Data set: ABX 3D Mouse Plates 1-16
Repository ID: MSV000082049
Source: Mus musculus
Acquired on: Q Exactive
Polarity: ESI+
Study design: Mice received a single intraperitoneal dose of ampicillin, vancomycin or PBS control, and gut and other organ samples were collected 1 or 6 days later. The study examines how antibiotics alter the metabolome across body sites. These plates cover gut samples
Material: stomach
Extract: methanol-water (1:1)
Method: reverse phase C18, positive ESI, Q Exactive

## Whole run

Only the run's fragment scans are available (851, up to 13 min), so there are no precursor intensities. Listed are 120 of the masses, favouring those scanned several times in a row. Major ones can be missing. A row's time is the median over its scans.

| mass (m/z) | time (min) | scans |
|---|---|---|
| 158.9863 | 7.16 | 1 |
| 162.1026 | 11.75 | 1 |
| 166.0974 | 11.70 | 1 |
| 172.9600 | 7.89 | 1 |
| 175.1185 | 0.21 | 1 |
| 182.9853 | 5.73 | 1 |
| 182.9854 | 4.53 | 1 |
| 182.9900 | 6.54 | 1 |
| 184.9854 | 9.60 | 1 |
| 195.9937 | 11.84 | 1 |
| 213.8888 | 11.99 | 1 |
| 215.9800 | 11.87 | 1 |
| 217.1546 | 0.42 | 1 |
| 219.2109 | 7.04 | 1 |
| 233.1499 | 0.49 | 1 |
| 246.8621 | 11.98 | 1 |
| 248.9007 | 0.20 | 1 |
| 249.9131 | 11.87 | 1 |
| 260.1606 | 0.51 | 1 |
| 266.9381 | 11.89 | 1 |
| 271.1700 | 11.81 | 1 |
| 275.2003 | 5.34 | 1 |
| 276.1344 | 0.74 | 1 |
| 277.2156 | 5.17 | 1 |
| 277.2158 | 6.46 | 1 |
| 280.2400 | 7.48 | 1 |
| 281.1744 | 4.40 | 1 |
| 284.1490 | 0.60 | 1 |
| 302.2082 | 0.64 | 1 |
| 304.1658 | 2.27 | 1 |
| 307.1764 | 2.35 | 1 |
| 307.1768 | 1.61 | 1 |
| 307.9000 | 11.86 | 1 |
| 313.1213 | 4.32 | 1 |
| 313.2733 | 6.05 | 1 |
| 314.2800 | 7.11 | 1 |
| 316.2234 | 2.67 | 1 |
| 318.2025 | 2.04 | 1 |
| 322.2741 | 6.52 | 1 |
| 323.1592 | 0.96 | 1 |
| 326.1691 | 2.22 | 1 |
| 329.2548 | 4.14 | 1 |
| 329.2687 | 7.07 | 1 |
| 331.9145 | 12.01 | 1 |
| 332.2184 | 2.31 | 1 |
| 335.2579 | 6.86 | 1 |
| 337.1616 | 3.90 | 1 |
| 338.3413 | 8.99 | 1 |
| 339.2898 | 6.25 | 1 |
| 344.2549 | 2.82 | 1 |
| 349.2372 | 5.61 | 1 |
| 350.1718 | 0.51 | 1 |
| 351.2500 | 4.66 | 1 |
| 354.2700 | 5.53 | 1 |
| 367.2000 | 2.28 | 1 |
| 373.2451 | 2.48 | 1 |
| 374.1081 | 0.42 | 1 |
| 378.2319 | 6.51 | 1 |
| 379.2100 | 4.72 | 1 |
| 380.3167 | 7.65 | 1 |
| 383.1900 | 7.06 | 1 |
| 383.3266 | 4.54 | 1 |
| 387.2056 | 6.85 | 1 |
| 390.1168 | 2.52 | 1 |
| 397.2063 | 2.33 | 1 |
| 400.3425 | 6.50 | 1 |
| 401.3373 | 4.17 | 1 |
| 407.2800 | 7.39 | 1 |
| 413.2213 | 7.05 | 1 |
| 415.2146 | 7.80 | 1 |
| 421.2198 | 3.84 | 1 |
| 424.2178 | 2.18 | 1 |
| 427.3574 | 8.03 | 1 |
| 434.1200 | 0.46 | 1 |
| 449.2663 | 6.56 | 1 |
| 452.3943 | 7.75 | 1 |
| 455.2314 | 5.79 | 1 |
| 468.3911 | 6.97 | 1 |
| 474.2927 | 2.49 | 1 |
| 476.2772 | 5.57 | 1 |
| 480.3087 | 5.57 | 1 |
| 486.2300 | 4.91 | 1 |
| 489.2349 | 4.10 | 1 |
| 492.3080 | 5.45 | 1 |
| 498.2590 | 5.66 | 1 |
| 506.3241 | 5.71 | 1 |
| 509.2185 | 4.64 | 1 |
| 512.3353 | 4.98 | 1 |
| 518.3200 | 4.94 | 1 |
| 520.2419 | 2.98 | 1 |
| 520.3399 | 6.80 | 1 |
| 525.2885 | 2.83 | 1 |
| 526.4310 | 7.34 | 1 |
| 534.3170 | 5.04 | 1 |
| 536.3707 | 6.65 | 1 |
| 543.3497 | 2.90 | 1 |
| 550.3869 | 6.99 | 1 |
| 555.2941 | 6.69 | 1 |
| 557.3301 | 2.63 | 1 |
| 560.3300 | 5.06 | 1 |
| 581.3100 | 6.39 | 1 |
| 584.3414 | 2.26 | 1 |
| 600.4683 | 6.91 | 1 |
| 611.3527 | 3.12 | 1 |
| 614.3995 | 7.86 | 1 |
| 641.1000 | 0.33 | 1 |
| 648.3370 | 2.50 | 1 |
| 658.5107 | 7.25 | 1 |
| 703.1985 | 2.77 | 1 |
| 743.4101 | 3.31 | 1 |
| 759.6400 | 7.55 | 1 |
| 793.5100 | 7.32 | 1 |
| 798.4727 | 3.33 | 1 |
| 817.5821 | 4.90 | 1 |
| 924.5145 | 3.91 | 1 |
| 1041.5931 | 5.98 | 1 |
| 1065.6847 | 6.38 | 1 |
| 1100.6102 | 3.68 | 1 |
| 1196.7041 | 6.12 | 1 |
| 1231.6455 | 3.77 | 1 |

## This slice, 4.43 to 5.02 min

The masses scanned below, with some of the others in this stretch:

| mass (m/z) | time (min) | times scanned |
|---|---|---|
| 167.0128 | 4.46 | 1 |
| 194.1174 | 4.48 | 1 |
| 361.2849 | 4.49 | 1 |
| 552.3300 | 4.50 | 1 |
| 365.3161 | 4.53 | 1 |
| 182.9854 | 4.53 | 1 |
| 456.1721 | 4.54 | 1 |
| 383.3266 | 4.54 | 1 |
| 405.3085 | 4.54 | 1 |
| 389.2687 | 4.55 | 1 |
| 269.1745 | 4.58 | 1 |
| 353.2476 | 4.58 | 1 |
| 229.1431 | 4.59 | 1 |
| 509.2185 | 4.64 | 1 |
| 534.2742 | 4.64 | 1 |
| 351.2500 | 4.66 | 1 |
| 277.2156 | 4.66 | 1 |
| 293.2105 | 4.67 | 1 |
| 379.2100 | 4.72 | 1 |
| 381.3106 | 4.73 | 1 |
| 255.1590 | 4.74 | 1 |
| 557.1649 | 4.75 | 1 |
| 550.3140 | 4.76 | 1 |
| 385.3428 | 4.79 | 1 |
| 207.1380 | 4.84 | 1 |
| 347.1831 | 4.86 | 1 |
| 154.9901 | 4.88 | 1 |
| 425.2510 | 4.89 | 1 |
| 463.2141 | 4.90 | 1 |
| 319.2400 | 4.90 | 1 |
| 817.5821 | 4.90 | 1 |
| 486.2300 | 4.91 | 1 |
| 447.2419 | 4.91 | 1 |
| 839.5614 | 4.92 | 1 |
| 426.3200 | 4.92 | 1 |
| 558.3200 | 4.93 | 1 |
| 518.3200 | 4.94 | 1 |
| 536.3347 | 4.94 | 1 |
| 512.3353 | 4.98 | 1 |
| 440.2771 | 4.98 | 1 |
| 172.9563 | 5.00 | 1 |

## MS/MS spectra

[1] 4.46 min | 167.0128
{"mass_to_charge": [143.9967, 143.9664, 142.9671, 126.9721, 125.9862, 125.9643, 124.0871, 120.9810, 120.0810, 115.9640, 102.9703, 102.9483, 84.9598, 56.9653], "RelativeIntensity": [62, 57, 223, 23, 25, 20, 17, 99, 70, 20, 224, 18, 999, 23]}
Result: Likely calcium adduct ion: CaC5H7N2O2+.

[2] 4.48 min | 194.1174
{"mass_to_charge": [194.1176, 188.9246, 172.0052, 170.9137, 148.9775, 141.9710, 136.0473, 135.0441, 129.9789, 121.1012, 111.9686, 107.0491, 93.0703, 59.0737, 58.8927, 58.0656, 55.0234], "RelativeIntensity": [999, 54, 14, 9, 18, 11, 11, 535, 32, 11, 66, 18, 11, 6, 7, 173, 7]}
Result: [M]+ of C11H16NO2; best candidate, uncertain: (4-carboxyphenyl)methyl-trimethylazanium, C[N+](C)(C)Cc1ccc(C(=O)O)cc1.
Structure candidates for C11H16NO2 [M]+, most likely first: 57% (4-carboxyphenyl)methyl-trimethylazanium, C[N+](C)(C)Cc1ccc(C(=O)O)cc1; 6% (3-carboxyphenyl)methyl-trimethylazanium, C[N+](C)(C)Cc1cccc(C(=O)O)c1; 37% something else
Peak formulas, by exact mass: 58.0656: C3H8N+; 135.0441: C8H7O2+ (C3H9N lost); 194.1176: precursor

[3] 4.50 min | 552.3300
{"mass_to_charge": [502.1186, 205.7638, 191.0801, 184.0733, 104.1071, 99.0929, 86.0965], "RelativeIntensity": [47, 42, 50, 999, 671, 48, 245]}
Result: Tentatively the lipid LPC 18:2;O2 (C26H50NO9P, [M+H]+).
Peak formulas, by exact mass: 86.0965: C5H12N+; 104.1071: C5H14NO+; 184.0733: C5H15NO4P+

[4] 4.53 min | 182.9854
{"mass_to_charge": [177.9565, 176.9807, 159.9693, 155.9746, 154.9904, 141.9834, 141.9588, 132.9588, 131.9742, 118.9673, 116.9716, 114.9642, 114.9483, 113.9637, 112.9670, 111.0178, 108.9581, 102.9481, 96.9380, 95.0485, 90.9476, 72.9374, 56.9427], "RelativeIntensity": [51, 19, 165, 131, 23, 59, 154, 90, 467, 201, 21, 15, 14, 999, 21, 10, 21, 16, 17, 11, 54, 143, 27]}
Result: Reads as inorganic or metal-containing ion.

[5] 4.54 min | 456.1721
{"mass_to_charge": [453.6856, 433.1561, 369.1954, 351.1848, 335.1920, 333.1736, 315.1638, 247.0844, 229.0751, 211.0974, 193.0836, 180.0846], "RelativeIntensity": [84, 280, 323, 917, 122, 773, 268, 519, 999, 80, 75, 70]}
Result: Candidate ion formulas, none certain: C18H34NO8S2+, score 0.29.

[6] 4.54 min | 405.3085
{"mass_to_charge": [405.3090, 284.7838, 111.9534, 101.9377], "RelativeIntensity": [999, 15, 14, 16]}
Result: Composition C22H42N2NaO3+; not identified further. This ion alone may not settle the call.

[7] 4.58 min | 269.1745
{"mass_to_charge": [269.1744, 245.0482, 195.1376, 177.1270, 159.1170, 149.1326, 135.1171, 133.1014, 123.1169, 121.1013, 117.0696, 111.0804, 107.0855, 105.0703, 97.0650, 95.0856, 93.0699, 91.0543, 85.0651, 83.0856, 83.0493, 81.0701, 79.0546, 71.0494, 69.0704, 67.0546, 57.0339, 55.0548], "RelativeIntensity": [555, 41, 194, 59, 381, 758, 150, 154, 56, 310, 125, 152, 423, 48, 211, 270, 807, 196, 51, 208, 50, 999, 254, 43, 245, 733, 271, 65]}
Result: Composition C15H25O4+; not identified further.
Peak formulas, by exact mass: 55.0548: C4H7+; 57.0339: C3H5O+; 67.0546: C5H7+; 69.0704: C5H9+; 71.0494: C4H7O+; 79.0546: C6H7+; 81.0701: C6H9+; 83.0493: C5H7O+; 83.0856: C6H11+; 85.0651: C5H9O+; 91.0543: C7H7+; 93.0699: C7H9+; 95.0856: C7H11+; 97.0650: C6H9O+; 105.0703: C8H9+; 107.0855: C8H11+; 111.0804: C7H11O+; 117.0696: C9H9+; 121.1013: C9H13+; 123.1169: C9H15+; 133.1014: C10H13+; 135.1171: C10H15+; 149.1326: C11H17+; 159.1170: C12H15+; 177.1270: C12H17O+ (C3H8O3 lost); 195.1376: C12H19O2+ (C3H6O2 lost); 269.1744: precursor

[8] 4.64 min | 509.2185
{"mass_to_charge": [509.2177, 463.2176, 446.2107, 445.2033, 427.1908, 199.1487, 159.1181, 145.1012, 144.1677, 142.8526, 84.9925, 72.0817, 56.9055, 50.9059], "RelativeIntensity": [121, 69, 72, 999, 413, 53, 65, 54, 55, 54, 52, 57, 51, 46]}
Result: Precursor loses CH2O2 + H2O to 445.2033. Low-mass fragments fit 145.1012 C11H13+. Candidate ion formulas, none certain: C29H33O8+, score 0.31.

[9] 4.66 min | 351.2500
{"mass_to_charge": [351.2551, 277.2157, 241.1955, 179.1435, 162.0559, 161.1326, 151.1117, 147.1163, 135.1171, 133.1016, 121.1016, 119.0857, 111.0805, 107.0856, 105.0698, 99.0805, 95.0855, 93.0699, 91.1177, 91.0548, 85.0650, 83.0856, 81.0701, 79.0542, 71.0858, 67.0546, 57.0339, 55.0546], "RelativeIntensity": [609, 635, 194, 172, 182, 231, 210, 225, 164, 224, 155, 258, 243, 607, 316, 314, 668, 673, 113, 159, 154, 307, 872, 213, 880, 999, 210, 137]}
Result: Low-mass fragments fit 147.1163 C11H15+, 135.1171 C10H15+, 133.1016 C10H13+, 121.1016 C9H13+, 119.0857 C9H11+, 111.0805 C7H11O+, 107.0856 C8H11+, 105.0698 C8H9+, 99.0805 C6H11O+, 95.0855 C7H11+, 93.0699 C7H9+, 91.0548 C7H7+, 85.0650 C5H9O+, 83.0856 C6H11+, 81.0701 C6H9+, 79.0542 C6H7+, 71.0858 C5H11+, 67.0546 C5H7+, 57.0339 C3H5O+, 55.0546 C4H7+. Commonly read as 91.0548 (benzyl or tropylium), though other structures fit.

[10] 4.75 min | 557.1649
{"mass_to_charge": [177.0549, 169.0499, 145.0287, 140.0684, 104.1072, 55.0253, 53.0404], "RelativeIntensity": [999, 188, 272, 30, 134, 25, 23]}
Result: Composition C28H29O12+; not identified further. Likely class: Cinnamic acids and derivatives.
Peak formulas, by exact mass: 145.0287: C9H5O2+; 169.0499: C8H9O4+; 177.0549: C10H9O3+

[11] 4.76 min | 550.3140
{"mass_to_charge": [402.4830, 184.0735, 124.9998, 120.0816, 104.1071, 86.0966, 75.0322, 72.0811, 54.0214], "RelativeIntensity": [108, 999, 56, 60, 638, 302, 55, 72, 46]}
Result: Composition C26H49NO9P+; not identified further. Likely class: Glycerophospholipids.
Peak formulas, by exact mass: 72.0811: C4H10N+; 86.0966: C5H12N+; 104.1071: C5H14NO+; 120.0816: C8H10N+; 124.9998: C2H6O4P+; 184.0735: C5H15NO4P+

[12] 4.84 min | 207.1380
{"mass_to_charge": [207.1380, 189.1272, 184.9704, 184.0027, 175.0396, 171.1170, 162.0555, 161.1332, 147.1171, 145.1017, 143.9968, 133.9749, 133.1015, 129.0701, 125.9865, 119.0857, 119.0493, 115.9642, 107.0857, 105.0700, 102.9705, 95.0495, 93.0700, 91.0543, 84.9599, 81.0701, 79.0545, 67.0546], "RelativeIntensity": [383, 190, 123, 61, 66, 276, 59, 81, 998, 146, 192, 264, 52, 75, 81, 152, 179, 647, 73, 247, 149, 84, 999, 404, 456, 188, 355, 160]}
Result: Composition C13H19O2+; not identified further.
Peak formulas, by exact mass: 67.0546: C5H7+; 79.0545: C6H7+; 81.0701: C6H9+; 91.0543: C7H7+; 93.0700: C7H9+; 95.0495: C6H7O+; 105.0700: C8H9+; 107.0857: C8H11+; 119.0493: C8H7O+ (C5H12O lost); 119.0857: C9H11+ (C4H8O2 lost); 129.0701: C10H9+; 133.1015: C10H13+ (C3H6O2 lost); 145.1017: C11H13+ (C2H6O2 lost); 147.1171: C11H15+ (C2H4O2 lost); 161.1332: C12H17+ (CH2O2 lost); 171.1170: C13H15+ (2 H2O lost); 189.1272: C13H17O+ (H2O lost); 207.1380: precursor

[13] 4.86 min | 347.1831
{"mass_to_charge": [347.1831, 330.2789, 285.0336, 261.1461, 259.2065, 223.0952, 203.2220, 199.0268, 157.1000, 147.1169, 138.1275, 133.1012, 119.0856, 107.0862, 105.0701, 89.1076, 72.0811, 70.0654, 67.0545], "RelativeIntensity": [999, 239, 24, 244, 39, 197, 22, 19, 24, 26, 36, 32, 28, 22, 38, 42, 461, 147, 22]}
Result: Low-mass fragments fit 147.1169 C11H15+, 138.1275 C9H16N+, 133.1012 C10H13+, 119.0856 C9H11+, 105.0701 C8H9+, 89.1076 C4H13N2+, 72.0811 C4H10N+, 70.0654 C4H8N+. Commonly read as 70.0654 (proline immonium), though other structures fit.

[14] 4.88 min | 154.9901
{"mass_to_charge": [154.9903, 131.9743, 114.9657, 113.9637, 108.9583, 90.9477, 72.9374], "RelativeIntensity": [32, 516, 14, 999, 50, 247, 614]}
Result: Reads as inorganic or metal-containing ion.

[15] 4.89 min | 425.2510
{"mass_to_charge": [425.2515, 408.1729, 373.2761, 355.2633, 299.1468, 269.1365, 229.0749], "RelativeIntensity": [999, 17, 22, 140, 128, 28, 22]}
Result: Ion formula probably C21H38NaO7+. This scan alone may not settle the call.

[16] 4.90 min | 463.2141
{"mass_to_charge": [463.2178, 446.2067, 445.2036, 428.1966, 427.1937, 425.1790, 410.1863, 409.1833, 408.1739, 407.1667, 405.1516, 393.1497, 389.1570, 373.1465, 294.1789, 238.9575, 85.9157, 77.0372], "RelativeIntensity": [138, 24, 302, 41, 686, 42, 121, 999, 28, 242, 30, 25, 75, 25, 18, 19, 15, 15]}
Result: Precursor loses H2O to 445.2036, 2 H2O to 427.1937, 3 H2O to 409.1833. Candidate ion formulas, none certain: C26H28FN4O3+, score 0.27.

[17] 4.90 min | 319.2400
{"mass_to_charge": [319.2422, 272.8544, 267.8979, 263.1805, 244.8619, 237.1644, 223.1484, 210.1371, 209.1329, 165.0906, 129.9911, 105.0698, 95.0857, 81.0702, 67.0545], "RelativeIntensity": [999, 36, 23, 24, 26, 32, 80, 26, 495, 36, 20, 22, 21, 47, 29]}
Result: Ion formula probably C24H31+.
Peak formulas, by exact mass: 67.0545: C5H7+; 81.0702: C6H9+; 95.0857: C7H11+; 105.0698: C8H9+; 209.1329: C16H17+; 223.1484: C17H19+ (C7H12 lost); 237.1644: C18H21+ (C6H10 lost); 263.1805: C20H23+ (C4H8 lost); 319.2422: precursor

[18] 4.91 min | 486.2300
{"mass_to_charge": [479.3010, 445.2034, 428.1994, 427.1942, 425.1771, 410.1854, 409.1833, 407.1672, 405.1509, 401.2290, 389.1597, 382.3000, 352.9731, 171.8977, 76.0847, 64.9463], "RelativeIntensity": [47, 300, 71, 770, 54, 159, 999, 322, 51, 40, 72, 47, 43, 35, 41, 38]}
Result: Candidate ion formulas, none certain: C18H36N3O12+, score 0.19.

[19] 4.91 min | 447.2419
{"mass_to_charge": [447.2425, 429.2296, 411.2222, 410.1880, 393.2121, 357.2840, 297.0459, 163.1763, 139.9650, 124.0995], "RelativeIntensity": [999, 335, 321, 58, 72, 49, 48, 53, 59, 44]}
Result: Ion formula probably C28H32FN2O2+. This scan alone may not settle the call.

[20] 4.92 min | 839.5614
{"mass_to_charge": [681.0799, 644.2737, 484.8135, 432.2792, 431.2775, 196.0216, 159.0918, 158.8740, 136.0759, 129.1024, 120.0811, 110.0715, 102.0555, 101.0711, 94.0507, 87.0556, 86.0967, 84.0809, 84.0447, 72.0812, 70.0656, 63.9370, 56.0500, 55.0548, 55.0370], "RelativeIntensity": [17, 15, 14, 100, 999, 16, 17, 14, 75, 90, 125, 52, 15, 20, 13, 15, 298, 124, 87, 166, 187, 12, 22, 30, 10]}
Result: Low-mass fragments fit 136.0759 C8H10NO+, 129.1024 C6H13N2O+, 120.0811 C8H10N+, 110.0715 C5H8N3+, 86.0967 C5H12N+, 84.0809 C5H10N+, 84.0447 C4H6NO+, 72.0812 C4H10N+, 70.0656 C4H8N+. Commonly read as 86.0967 (leucine or isoleucine immonium), 70.0656 (proline immonium), though other structures fit.

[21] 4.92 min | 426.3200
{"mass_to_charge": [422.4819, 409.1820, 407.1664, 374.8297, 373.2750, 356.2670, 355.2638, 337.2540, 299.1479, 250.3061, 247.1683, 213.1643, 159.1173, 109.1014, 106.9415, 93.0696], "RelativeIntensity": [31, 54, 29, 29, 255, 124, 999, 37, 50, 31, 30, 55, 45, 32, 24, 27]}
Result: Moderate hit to cholic acid, CC(CCC(=O)O)C1CCC2C3C(O)CC4CC(O)CCC4(C)C3CC(O)C12C; C24H40O5 as [M+NH4]+. The formula is firmer than the structure. Belongs to Lipids and lipid-like molecules / Steroids and steroid derivatives.
Peak formulas, by exact mass: 159.1173: C12H15+; 213.1643: C16H21+; 337.2540: C24H33O+; 355.2638: C24H35O2+; 373.2750: C24H37O3+ (2 H2O + NH3 lost)

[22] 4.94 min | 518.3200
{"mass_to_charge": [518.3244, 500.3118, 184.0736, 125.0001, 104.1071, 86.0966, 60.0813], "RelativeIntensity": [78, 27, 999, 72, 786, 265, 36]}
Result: Ion formula probably C24H50NNaO7P+. This ion alone may not settle the call.
Peak formulas, by exact mass: 86.0966: C5H12N+; 104.1071: C5H14NO+; 518.3244: precursor

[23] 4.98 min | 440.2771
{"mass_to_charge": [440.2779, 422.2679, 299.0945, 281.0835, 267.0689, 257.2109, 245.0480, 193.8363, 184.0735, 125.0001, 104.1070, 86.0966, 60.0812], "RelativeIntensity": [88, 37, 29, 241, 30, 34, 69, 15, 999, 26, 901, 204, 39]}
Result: lysophosphatidylcholine; LPC 12:0; C20H42NO7P; [M+H]+. The spectrum gives chain length, not branching or attachment site.
Peak formulas, by exact mass: 86.0966: C5H12N+; 104.1070: C5H14NO+; 184.0735: C5H15NO4P+; 440.2779: precursor

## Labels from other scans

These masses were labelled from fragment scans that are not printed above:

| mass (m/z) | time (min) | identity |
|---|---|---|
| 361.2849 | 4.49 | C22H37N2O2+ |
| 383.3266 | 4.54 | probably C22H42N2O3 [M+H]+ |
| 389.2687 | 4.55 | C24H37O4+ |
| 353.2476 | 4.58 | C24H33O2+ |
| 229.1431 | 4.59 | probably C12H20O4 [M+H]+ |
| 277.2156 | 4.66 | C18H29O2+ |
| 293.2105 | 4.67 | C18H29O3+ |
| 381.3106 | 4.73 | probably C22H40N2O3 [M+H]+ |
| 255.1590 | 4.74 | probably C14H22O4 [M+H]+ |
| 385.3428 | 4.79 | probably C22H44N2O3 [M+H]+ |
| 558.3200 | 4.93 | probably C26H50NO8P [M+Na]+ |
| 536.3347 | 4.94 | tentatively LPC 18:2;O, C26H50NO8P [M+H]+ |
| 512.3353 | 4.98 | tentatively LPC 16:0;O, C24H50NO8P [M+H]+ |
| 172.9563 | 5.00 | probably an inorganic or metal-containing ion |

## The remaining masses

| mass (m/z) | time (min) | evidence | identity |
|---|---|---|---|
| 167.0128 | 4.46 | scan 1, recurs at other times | probably a calcium adduct ion (perhaps background, or a peak's tail) |
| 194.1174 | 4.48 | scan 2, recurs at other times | tentatively (4-carboxyphenyl)methyl-trimethylazanium, C11H16NO2 [M]+, usually a lab contaminant (perhaps background, or a peak's tail) |
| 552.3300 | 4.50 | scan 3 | tentatively LPC 18:2;O2, C26H50NO9P [M+H]+ |
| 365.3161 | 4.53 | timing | probably [M+H-H2O]+ of the molecule that gives 383.3266 (C22H42N2O3) |
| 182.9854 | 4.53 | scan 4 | probably an inorganic or metal-containing ion |
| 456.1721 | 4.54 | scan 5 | not assigned |
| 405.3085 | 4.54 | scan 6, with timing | probably [M+Na]+ of the molecule that gives 383.3266 (C22H42N2O3) |
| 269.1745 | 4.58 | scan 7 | C15H25O4+ |
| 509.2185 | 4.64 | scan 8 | not assigned |
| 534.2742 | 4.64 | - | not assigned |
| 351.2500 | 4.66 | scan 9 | not assigned |
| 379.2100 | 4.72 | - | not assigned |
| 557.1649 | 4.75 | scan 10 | C28H29O12+ |
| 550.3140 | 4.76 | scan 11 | C26H49NO9P+ |
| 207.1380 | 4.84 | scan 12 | C13H19O2+ |
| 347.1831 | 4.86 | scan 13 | not assigned |
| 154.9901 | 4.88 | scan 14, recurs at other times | probably an inorganic or metal-containing ion (perhaps background, or a peak's tail) |
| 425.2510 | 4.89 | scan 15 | tentatively C21H38NaO7+ |
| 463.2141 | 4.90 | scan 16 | not assigned |
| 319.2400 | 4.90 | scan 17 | tentatively C24H31+ |
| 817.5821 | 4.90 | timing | probably [2M+H]+ of the molecule that gives 426.3200 (tentatively cholic acid or an isomer) |
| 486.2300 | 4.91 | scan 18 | not assigned |
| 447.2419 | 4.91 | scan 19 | tentatively C28H32FN2O2+ |
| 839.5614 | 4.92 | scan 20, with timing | probably [2M+Na]+ of the molecule that gives 426.3200 (tentatively cholic acid or an isomer) |
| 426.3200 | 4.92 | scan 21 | tentatively cholic acid or an isomer, C24H40O5 [M+NH4]+ |
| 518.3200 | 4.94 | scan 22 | tentatively C24H50NNaO7P+ |
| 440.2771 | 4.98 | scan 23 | LPC 12:0, C20H42NO7P [M+H]+ |

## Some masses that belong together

- At 4.54 min, 3 masses probably come from one molecule, C22H42N2O3: 383.3266 [M+H]+, 405.3085 [M+Na]+ and 365.3161 [M+H-H2O]+.
- At 4.92 min, 3 masses probably come from one molecule, tentatively cholic acid or an isomer (C24H40O5): 426.3200 [M+NH4]+, 817.5821 [2M+H]+ and 839.5614 [2M+Na]+.